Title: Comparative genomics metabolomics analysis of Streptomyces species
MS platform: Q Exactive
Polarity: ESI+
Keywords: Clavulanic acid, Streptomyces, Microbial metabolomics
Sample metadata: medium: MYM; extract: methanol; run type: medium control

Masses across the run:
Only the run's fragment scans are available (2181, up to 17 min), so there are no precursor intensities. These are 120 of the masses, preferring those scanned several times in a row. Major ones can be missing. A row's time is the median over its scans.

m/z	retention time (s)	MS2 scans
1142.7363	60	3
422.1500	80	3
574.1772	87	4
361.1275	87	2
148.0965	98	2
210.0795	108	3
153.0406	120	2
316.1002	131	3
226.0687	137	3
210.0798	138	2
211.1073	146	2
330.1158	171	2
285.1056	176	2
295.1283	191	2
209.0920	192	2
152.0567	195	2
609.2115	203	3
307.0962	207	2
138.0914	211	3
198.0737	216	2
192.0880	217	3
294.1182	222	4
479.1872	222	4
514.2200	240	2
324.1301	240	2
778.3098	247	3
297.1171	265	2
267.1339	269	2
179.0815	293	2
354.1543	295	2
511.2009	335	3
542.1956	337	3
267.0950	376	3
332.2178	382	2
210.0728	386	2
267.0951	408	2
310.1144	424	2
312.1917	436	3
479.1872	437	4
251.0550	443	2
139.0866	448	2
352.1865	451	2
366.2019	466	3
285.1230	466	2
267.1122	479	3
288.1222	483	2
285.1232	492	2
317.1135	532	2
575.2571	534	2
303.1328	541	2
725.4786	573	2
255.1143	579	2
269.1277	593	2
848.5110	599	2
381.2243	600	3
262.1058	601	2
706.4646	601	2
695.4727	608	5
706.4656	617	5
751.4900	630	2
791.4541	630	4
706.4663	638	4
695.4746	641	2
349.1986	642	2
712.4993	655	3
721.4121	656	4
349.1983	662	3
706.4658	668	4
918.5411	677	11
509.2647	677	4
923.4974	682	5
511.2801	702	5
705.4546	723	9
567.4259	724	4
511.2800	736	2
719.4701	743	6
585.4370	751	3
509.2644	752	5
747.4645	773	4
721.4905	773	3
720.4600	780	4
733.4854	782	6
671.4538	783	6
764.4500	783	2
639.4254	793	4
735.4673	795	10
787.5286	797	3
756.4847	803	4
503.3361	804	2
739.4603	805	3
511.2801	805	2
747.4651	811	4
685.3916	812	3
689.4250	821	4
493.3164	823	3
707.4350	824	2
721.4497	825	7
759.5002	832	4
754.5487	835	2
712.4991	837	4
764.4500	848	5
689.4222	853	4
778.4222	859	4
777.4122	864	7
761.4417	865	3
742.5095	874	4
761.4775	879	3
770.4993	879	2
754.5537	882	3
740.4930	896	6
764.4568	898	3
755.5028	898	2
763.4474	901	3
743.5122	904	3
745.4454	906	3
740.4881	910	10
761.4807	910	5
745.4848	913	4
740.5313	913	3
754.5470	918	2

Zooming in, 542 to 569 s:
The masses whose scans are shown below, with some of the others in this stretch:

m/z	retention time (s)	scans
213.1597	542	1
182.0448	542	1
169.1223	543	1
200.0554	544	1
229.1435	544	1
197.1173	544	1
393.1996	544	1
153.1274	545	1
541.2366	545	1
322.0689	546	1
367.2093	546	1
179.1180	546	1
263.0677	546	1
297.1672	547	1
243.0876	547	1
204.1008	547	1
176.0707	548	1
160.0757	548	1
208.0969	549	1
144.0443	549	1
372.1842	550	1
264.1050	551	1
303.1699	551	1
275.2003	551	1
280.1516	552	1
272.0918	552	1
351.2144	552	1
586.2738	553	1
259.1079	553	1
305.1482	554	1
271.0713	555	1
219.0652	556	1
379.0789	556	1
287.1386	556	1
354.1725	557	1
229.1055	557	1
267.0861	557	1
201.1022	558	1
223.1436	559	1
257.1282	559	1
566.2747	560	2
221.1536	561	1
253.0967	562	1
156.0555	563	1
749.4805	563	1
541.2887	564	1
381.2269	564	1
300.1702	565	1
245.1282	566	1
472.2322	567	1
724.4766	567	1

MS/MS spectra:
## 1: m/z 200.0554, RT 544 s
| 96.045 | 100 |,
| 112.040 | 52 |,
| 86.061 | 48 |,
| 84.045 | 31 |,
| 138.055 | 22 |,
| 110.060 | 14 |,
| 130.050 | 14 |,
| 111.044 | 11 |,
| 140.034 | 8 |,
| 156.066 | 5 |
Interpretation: Ion formula C8H10NO5+; adduct and structure open.
Annotated peaks:
  156.066: C7H10NO3+ (loss of CO2)
  140.034: C6H6NO3+ (loss of C2H4O2)
  138.055: C7H8NO2+ (loss of CH2O3)
  130.050: C5H8NO3+ (loss of C3H2O2)
  112.040: C5H6NO2+ (loss of C3H4O3)
  111.044: C6H7O2+ (loss of C2H3NO3)
  110.060: C6H8NO+ (loss of C2H2O4)
  96.045: C5H6NO+
  86.061: C4H8NO+
  84.045: C4H6NO+

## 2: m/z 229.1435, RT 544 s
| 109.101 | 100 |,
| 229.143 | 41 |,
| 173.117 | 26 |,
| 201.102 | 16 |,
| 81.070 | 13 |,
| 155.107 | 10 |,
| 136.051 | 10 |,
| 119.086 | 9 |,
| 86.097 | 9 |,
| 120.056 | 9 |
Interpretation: Ion C12H21O4+, likely [M+H]+ of C12H20O4; structure open.
Annotated peaks:
  229.143: C12H21O4+ precursor
  173.117: C9H17O3+ (loss of C3H4O)
  155.107: C9H15O2+ (loss of C3H6O2)
  119.086: C9H11+
  109.101: C8H13+
  81.070: C6H9+

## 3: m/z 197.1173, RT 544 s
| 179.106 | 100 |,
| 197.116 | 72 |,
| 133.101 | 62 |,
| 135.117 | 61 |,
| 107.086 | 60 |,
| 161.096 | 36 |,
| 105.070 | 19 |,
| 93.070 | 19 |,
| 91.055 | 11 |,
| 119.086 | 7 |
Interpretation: Level 2: Loliolide | C11H16O3 | [M+H]+ | CC1(C)CC(O)CC2(C)OC(=O)C=C12. Compound class: Benzofurans.
Annotated peaks:
  197.116: C11H17O3+ precursor
  179.106: C11H15O2+ (loss of H2O)
  161.096: C11H13O+ (loss of 2 H2O)
  135.117: C10H15+ (loss of CH2O3)
  133.101: C10H13+ (loss of CH2O2 + H2O)
  119.086: C9H11+ (loss of C2H6O3)
  107.086: C8H11+ (loss of C3H6O3)
  105.070: C8H9+ (loss of C3H8O3)
  93.070: C7H9+
  91.055: C7H7+

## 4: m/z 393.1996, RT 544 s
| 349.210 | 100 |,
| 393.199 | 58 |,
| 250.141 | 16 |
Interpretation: Ion C18H30N2NaO6+, likely [M+Na]+ of C18H30N2O6; structure open. Likely class: Carboxylic acids and derivatives.
Annotated peaks:
  393.199: C18H30N2NaO6+ precursor
  349.210: C17H30N2NaO4+ (loss of CO2)
  250.141: C12H21NNaO3+

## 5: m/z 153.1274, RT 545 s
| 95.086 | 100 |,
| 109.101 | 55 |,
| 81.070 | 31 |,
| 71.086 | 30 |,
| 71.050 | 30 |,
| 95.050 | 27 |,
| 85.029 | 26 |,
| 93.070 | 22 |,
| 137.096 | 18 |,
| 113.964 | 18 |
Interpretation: Ion formula C10H17O+; adduct and structure open.
Annotated peaks:
  137.096: C9H13O+ (loss of CH4)
  109.101: C8H13+ (loss of C2H4O)
  95.086: C7H11+ (loss of C3H6O)
  95.050: C6H7O+ (loss of C4H10)
  93.070: C7H9+ (loss of C3H8O)
  81.070: C6H9+ (loss of C4H8O)
  71.086: C5H11+ (loss of C5H6O)
  71.050: C4H7O+ (loss of C6H10)

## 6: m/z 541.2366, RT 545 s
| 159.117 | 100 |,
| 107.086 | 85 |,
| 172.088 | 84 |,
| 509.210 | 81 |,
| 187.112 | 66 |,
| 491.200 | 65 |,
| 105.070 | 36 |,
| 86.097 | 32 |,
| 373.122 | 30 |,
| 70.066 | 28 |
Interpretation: Tentative composition C29H37N2O6S+.
Annotated peaks:
  509.210: C28H33N2O5S+ (loss of CH4O)
  491.200: C28H31N2O4S+
  373.122: C19H21N2O4S+
  187.112: C13H15O+
  172.088: C12H12O+•
  159.117: C12H15+
  107.086: C8H11+
  105.070: C8H9+
  86.097: C5H12N+
  70.066: C4H8N+

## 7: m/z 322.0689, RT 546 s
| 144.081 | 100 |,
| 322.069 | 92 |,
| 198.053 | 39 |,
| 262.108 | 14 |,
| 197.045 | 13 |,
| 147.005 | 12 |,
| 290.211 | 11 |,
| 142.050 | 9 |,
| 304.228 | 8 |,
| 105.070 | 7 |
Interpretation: Small ions: 144.081 C10H10N+, 142.050 C6H8NO3+, 105.070 C8H9+. Candidate ion formulas, none certain: C11H17NO8P+ 0.13.

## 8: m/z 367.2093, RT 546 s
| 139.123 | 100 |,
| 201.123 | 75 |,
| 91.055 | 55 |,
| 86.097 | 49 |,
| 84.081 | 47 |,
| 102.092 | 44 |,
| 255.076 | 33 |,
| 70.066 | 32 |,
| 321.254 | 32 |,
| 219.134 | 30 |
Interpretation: Small ions: 139.123 C8H15N2+, 102.092 C5H12NO+, 91.055 C7H7+, 86.097 C5H12N+, 84.081 C5H10N+. Possible markers: 91.055 (benzyl or tropylium), 86.097 (leucine or isoleucine immonium), 84.081 (lysine or pipecolate immonium).

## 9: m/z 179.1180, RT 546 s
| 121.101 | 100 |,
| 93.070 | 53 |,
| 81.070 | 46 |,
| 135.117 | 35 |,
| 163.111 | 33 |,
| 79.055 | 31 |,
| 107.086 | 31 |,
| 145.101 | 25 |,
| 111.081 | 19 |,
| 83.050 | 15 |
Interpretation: Tentative composition C10H15N2O+.
Annotated peaks:
  121.101: C9H13+ (loss of CH2N2O)
  111.081: C7H11O+ (loss of C3H4N2)
  107.086: C8H11+ (loss of C2H4N2O)
  93.070: C7H9+ (loss of C3H6N2O)
  83.050: C5H7O+ (loss of C5H8N2)
  81.070: C6H9+ (loss of C4H6N2O)
  79.055: C6H7+

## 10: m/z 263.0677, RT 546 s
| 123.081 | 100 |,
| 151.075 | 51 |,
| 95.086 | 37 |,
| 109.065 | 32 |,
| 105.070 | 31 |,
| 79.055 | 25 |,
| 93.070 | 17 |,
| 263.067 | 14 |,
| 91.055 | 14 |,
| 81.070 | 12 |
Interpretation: Tentative composition C10H16O6P+.
Annotated peaks:
  263.067: C10H16O6P+ precursor
  151.075: C9H11O2+
  123.081: C8H11O+
  109.065: C7H9O+
  105.070: C8H9+
  95.086: C7H11+
  93.070: C7H9+
  91.055: C7H7+
  81.070: C6H9+
  79.055: C6H7+
Candidates for C10H15O6P [M+H]+, with the chance of each:
  COP1(=O)OCC2COC(=O)C2=C(C(C)C)O1, p=0.13
  CCCC1=C2C(=O)OCC2COP(=O)(OC)O1, p=0.03
  something else, p=0.84

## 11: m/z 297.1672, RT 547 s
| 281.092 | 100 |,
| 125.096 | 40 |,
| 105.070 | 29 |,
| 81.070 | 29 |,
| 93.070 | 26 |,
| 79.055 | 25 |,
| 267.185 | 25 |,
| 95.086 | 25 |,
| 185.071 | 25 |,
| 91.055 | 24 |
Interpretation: Small ions: 125.096 C8H13O+, 105.070 C8H9+, 95.086 C7H11+, 93.070 C7H9+, 91.055 C7H7+, 81.070 C6H9+, 79.055 C6H7+. Possible markers: 91.055 (benzyl or tropylium).

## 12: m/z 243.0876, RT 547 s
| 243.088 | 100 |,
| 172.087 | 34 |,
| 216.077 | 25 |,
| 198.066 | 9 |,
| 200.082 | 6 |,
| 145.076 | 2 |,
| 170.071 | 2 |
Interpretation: [M+H]+, C12H10N4O2, Cc1cc2nc3[nH]c(=O)[nH]c(=O)c3nc2cc1C, lumichrome [level 2]. Belongs to Pteridines and derivatives.
Annotated peaks:
  243.088: C12H11N4O2+ precursor
  216.077: C11H10N3O2+ (loss of HCN)
  200.082: C11H10N3O+ (loss of HNCO)
  198.066: C11H8N3O+ (loss of CH3NO)
  172.087: C10H10N3+ (loss of C2HNO2)
  170.071: C10H8N3+ (loss of C2H3NO2)
  145.076: C9H9N2+ (loss of C3H2N2O2)

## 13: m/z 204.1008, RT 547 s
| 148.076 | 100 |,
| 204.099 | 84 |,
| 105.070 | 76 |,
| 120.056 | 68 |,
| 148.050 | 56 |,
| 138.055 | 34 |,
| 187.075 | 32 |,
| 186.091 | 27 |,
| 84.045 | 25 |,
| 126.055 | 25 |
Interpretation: Precursor loses NH3 to 187.075, H2O to 186.091, C6H6 to 126.055. Small ions: 148.076 C9H10NO+, 138.055 C7H8NO2+, 126.055 C6H8NO2+, 105.070 C8H9+, 84.045 C4H6NO+. Possible markers: 84.045 (glutamate or glutamine fragment).

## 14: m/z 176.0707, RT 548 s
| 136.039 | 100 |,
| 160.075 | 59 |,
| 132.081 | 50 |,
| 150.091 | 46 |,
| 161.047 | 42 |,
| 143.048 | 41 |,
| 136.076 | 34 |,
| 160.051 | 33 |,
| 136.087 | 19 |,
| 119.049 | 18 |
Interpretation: Tentative composition C10H10NO2+.
Annotated peaks:
  161.047: C9H7NO2+•
  136.039: C7H6NO2+ (loss of C3H4)
  132.081: C9H10N+ (loss of CO2)
  119.049: C8H7O+ (loss of C2H3NO)

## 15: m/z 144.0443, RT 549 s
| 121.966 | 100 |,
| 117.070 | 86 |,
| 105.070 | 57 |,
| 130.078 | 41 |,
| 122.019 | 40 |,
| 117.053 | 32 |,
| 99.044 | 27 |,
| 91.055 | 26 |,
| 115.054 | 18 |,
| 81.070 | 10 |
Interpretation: Tentative composition C9H6NO+. Another ion of the same compound would help confirm this. Much of the strong signal is not assigned to this ion.

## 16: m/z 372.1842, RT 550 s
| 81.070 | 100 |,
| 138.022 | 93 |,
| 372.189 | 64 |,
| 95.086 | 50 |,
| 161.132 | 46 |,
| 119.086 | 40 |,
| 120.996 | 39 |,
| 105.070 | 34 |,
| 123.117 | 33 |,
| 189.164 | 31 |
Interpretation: Candidate ion formulas, none certain: C18H30NO5S+ 0.78. If right, neutral C18H29NO5S, [M+H]+. Under C18H30NO5S+: fragment formulas: 189.164 C14H21+, 161.132 C12H17+, 138.022 C3H8NO3S+, 123.117 C9H15+, 120.996 C3H5O3S+, 119.086 C9H11+, 105.070 C8H9+, 95.086 C7H11+, 81.070 C6H9+.

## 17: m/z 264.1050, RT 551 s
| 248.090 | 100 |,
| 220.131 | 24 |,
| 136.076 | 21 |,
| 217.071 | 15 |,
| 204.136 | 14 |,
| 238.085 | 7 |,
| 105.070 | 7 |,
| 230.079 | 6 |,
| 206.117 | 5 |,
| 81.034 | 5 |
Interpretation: Small ions: 136.076 C8H10NO+, 105.070 C8H9+. Possible markers: 136.076 (tyrosine immonium).

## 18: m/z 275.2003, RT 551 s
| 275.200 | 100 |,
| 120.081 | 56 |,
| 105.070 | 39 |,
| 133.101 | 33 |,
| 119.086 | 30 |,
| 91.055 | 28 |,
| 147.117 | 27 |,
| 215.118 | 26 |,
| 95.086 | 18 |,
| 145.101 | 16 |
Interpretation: Small ions: 147.117 C11H15+, 145.101 C11H13+, 133.101 C10H13+, 119.086 C9H11+, 105.070 C8H9+, 95.086 C7H11+, 91.055 C7H7+. Possible markers: 91.055 (benzyl or tropylium).

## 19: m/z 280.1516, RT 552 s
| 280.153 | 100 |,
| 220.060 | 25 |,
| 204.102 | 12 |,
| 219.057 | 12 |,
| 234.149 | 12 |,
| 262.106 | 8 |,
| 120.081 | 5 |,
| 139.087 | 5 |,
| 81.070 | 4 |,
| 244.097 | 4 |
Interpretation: Small ions: 81.070 C6H9+.

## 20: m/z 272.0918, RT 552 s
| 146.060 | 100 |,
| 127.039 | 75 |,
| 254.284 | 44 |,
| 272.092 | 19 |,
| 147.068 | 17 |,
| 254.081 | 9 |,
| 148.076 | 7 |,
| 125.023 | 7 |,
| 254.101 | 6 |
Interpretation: Ion C15H14NO4+, likely [M+H]+ of C15H13NO4; structure open.
Annotated peaks:
  272.092: C15H14NO4+ precursor
  254.081: C15H12NO3+ (loss of H2O)
  148.076: C9H10NO+
  147.068: C9H9NO+•
  146.060: C9H8NO+
  127.039: C6H7O3+
  125.023: C6H5O3+

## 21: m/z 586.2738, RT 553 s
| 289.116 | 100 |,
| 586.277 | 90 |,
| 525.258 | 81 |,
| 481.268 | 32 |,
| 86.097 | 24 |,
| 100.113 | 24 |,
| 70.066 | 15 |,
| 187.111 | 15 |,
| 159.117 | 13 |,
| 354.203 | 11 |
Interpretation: Small ions: 159.117 C12H15+, 100.113 C6H14N+, 70.066 C4H8N+. Possible markers: 70.066 (proline immonium).

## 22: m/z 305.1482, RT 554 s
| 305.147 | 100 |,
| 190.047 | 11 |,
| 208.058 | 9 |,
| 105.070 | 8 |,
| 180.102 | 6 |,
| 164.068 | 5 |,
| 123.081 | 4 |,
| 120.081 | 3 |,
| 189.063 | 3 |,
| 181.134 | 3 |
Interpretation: Small ions: 123.081 C8H11O+, 120.081 C8H10N+, 105.070 C8H9+. Possible markers: 120.081 (phenylalanine immonium).

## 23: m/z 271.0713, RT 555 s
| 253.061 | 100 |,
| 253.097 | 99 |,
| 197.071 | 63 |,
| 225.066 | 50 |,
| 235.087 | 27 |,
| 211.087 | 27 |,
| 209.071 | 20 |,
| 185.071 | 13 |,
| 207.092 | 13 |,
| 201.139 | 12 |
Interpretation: Ion C14H11N2O4+, likely [M+H]+ of C14H10N2O4; structure open.
Annotated peaks:
  253.061: C14H9N2O3+ (loss of H2O)
  225.066: C13H9N2O2+ (loss of CH2O2)
  209.071: C13H9N2O+ (loss of CH2O3)
  197.071: C12H9N2O+ (loss of C2H2O3)
  185.071: C11H9N2O+ (loss of C3H2O3)

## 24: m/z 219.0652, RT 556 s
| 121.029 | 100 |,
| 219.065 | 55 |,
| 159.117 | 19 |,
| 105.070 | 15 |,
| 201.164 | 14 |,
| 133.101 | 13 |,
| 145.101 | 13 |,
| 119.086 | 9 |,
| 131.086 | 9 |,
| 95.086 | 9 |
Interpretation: Tentative composition C12H11O4+.
Annotated peaks:
  219.065: C12H11O4+ precursor
  131.086: C10H11+ (loss of C2O4)
  121.029: C7H5O2+ (loss of C5H6O2)
  119.086: C9H11+ (loss of C3O4)
  105.070: C8H9+

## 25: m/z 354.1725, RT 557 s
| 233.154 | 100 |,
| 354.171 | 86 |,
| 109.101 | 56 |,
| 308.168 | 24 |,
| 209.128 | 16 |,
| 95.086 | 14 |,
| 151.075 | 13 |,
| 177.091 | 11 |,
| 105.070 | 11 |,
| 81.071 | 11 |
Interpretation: Precursor loses CH2O2 to 308.168. Candidate ion formulas, none certain: C18H28NO4S+ 0.81. If right, neutral C18H27NO4S, [M+H]+. Under C18H28NO4S+: assigned product ions: 308.168 C17H26NO2S+, 233.154 C15H21O2+, 177.091 C11H13O2+, 151.075 C9H11O2+, 109.101 C8H13+, 105.070 C8H9+, 95.086 C7H11+, 81.071 C6H9+.

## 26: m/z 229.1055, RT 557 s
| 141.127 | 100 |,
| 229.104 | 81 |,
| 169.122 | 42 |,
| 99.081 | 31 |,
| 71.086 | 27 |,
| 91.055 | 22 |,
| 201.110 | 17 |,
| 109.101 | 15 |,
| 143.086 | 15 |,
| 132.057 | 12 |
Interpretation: Precursor loses CO to 201.110. Small ions: 169.122 C10H17O2+, 143.086 C11H11+, 141.127 C9H17O+, 109.101 C8H13+, 99.081 C6H11O+, 91.055 C7H7+. Possible markers: 91.055 (benzyl or tropylium).

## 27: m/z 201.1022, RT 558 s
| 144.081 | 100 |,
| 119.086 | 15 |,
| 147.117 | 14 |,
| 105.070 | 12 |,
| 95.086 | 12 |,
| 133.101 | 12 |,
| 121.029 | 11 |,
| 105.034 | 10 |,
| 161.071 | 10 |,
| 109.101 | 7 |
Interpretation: Tentative composition C12H13N2O+.
Annotated peaks:
  161.071: C9H9N2O+ (loss of C3H4)
  144.081: C10H10N+ (loss of C2H3NO)
  133.101: C10H13+ (loss of C2N2O)
  119.086: C9H11+ (loss of C3H2N2O)
  105.070: C8H9+ (loss of C4H4N2O)
  105.034: C7H5O+ (loss of C5H8N2)

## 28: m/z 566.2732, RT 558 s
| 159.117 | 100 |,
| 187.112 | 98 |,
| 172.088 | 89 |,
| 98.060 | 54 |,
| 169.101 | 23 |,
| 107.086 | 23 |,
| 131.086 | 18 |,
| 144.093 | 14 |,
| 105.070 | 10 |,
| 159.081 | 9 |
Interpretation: Tentative composition C30H41NNaO8+. Another ion of the same compound would help confirm this.
Annotated peaks:
  187.112: C13H15O+
  172.088: C12H12O+•
  169.101: C13H13+
  159.117: C12H15+
  159.081: C11H11O+
  144.093: C11H12+•
  131.086: C10H11+
  107.086: C8H11+
  105.070: C8H9+
  98.060: C5H8NO+

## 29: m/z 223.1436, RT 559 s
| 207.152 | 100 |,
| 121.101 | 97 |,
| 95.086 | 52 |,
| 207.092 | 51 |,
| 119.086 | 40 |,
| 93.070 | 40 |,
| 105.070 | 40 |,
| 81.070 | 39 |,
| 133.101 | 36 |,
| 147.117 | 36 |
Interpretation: Small ions: 147.117 C11H15+, 133.101 C10H13+, 121.101 C9H13+, 119.086 C9H11+, 105.070 C8H9+, 95.086 C7H11+, 93.070 C7H9+, 81.070 C6H9+.

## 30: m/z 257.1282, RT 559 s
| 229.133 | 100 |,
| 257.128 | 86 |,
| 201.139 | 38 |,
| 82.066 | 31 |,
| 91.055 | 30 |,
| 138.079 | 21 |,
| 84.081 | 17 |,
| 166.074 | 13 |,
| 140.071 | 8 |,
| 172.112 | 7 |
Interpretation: Ion formula C15H17N2O2+; adduct and structure open. Likely class: Carboxylic acids and derivatives.
Annotated peaks:
  257.128: C15H17N2O2+ precursor
  229.133: C14H17N2O+ (loss of CO)
  201.139: C13H17N2+ (loss of C2O2)
  172.112: C12H14N+ (loss of C3H3NO2)
  166.074: C8H10N2O2+•
  140.071: C7H10NO2+
  138.079: C7H10N2O+•
  91.055: C7H7+
  84.081: C5H10N+
  82.066: C5H8N+

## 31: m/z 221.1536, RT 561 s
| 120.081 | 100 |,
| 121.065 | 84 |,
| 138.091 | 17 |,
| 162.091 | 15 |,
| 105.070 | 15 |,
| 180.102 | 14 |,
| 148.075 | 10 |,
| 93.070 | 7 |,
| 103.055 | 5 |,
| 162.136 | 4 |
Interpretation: Small ions: 162.091 C10H12NO+, 148.075 C9H10NO+, 121.065 C8H9O+, 105.070 C8H9+, 93.070 C7H9+.

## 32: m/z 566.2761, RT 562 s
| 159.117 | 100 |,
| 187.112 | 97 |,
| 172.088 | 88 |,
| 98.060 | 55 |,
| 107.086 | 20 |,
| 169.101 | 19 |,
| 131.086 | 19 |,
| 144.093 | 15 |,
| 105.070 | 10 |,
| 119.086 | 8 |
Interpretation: Small ions: 169.101 C13H13+, 159.117 C12H15+, 131.086 C10H11+, 119.086 C9H11+, 107.086 C8H11+, 105.070 C8H9+, 98.060 C5H8NO+. Candidate ion formulas, none certain: C32H40NO8+ 0.13.

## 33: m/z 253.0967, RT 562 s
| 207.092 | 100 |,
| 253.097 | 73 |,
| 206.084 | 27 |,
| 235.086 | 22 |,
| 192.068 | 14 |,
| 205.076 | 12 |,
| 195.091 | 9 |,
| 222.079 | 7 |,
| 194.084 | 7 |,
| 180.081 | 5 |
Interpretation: Ion C15H13N2O2+, likely [M+H]+ of C15H12N2O2; structure open.
Annotated peaks:
  253.097: C15H13N2O2+ precursor
  235.086: C15H11N2O+ (loss of H2O)
  207.092: C14H11N2+ (loss of CH2O2)
  206.084: C14H10N2+•
  205.076: C14H9N2+ (loss of CH4O2)
  195.091: C13H11N2+ (loss of C2H2O2)
  192.068: C13H8N2+•
  180.081: C13H10N+ (loss of C2H3NO2)

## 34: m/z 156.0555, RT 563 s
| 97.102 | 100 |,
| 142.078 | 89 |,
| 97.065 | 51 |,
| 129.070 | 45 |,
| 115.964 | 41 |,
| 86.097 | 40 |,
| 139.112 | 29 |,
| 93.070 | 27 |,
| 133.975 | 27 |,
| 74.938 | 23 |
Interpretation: Small ions: 93.070 C7H9+.

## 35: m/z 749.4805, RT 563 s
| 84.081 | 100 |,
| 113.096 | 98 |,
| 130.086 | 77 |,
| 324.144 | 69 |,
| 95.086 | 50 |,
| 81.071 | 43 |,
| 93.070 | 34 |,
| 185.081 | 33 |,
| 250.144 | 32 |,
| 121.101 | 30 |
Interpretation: Small ions: 130.086 C6H12NO2+, 121.101 C9H13+, 113.096 C7H13O+, 95.086 C7H11+, 93.070 C7H9+, 84.081 C5H10N+, 81.071 C6H9+. Possible markers: 84.081 (lysine or pipecolate immonium).

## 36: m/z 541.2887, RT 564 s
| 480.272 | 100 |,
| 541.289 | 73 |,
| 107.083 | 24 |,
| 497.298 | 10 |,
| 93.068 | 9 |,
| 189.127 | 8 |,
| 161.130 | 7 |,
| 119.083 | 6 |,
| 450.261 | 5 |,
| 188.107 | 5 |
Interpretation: Tentatively COC1CCC=C(C)C(=O)Nc2ccc(O)c(c2)CC(C)CC(OC)C(O)C(C)C=C(C)C1OC(N)=O or a related isomer (C28H42N2O7, [M+Na]+).
Annotated peaks:
  541.289: C28H42N2NaO7+ precursor
  497.298: C27H42N2NaO5+ (loss of CO2)
  480.272: C27H39NNaO5+ (loss of CH3NO2)
  189.127: C13H17O+
  188.107: C12H14NO+

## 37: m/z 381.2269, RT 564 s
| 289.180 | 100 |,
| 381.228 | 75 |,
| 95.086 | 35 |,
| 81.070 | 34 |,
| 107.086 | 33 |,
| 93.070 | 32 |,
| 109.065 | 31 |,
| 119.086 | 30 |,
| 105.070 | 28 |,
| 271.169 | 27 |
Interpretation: Tentative composition C21H33O6+. This scan alone may not settle the call.
Annotated peaks:
  381.228: C21H33O6+ precursor
  289.180: C18H25O3+ (loss of C3H8O3)
  271.169: C18H23O2+
  119.086: C9H11+
  109.065: C7H9O+
  107.086: C8H11+
  105.070: C8H9+
  95.086: C7H11+
  93.070: C7H9+
  81.070: C6H9+

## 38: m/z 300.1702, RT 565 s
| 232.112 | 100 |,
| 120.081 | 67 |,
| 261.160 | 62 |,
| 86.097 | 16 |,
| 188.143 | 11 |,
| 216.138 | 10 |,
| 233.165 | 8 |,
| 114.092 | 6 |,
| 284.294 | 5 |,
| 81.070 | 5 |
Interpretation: Candidate ion formulas, none certain: C17H22N3O2+ 0.68. If right, neutral C17H21N3O2, [M+H]+. Under C17H22N3O2+: peaks explained: 261.160 C15H21N2O2+, 233.165 C14H21N2O+, 216.138 C14H18NO+, 188.143 C13H18N+, 120.081 C8H10N+, 114.092 C6H12NO+, 86.097 C5H12N+, 81.070 C6H9+.

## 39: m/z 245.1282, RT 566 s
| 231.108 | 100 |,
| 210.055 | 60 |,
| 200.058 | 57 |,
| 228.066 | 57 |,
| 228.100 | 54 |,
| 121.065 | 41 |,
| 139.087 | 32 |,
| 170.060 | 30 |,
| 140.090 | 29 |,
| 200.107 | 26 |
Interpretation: Tentative composition C14H17N2O2+.

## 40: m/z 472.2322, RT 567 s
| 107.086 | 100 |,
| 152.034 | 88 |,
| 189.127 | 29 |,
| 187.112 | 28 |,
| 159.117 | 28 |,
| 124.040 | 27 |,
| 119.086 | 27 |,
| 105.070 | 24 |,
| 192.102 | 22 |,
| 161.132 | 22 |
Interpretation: Ion formula C26H34NO7+; adduct and structure open.
Annotated peaks:
  192.102: C11H14NO2+
  189.127: C13H17O+
  187.112: C13H15O+
  161.132: C12H17+
  159.117: C12H15+
  152.034: C7H6NO3+
  124.040: C6H6NO2+
  119.086: C9H11+
  107.086: C8H11+
  105.070: C8H9+

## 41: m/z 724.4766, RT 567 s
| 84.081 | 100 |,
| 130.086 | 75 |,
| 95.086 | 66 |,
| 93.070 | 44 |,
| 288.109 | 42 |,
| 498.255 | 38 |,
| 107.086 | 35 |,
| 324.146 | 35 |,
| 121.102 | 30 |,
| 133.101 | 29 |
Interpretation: Small ions: 133.101 C10H13+, 130.086 C6H12NO2+, 121.102 C9H13+, 107.086 C8H11+, 95.086 C7H11+, 93.070 C7H9+, 84.081 C5H10N+. Possible markers: 84.081 (lysine or pipecolate immonium). Candidate ion formulas, none certain: C36H71NO11P+ 0.16.

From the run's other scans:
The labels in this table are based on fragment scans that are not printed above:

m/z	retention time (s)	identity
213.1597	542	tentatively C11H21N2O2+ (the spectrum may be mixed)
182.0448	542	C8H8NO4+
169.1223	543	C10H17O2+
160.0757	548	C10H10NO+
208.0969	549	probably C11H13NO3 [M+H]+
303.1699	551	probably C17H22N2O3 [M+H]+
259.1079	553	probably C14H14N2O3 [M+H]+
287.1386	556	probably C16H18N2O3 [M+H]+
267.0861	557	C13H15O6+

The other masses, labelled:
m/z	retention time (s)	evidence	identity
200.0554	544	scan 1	C8H10NO5+
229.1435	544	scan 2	probably C12H20O4 [M+H]+
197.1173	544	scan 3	putatively Loliolide, C11H16O3 [M+H]+
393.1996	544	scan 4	probably C18H30N2O6 [M+Na]+
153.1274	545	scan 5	C10H17O+
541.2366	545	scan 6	tentatively C29H37N2O6S+
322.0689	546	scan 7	unknown
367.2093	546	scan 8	unknown
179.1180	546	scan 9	tentatively C10H15N2O+
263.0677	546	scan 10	tentatively C10H16O6P+
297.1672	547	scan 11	unknown
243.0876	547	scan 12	putatively lumichrome, C12H10N4O2 [M+H]+
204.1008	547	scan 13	unknown
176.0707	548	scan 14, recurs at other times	tentatively C10H10NO2+ (perhaps background, or a peak's tail)
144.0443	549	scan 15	tentatively C9H6NO+ (the spectrum may be mixed)
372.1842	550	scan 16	unknown
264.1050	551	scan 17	unknown
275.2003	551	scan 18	unknown
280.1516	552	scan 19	unknown
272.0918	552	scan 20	probably C15H13NO4 [M+H]+
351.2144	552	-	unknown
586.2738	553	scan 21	unknown
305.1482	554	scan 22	unknown
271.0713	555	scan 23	probably C14H10N2O4 [M+H]+
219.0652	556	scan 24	tentatively C12H11O4+
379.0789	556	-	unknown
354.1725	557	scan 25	unknown
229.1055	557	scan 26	unknown
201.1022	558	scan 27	tentatively C12H13N2O+
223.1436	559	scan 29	unknown
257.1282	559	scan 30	C15H17N2O2+
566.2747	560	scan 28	tentatively C30H41NNaO8+
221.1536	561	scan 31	unknown
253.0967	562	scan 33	probably C15H12N2O2 [M+H]+
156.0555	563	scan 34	unknown
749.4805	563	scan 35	unknown
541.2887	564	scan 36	tentatively COC1CCC=C(C)C(=O)Nc2ccc(O)c(c2)CC(C)CC(OC)C(O)C(C)C=C(C)C1OC(N)=O or an isomer, C28H42N2O7 [M+Na]+
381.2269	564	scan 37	tentatively C21H33O6+
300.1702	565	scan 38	unknown
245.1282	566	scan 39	tentatively C14H17N2O2+
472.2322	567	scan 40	C26H34NO7+
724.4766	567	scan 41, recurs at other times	unknown (perhaps background, or a peak's tail)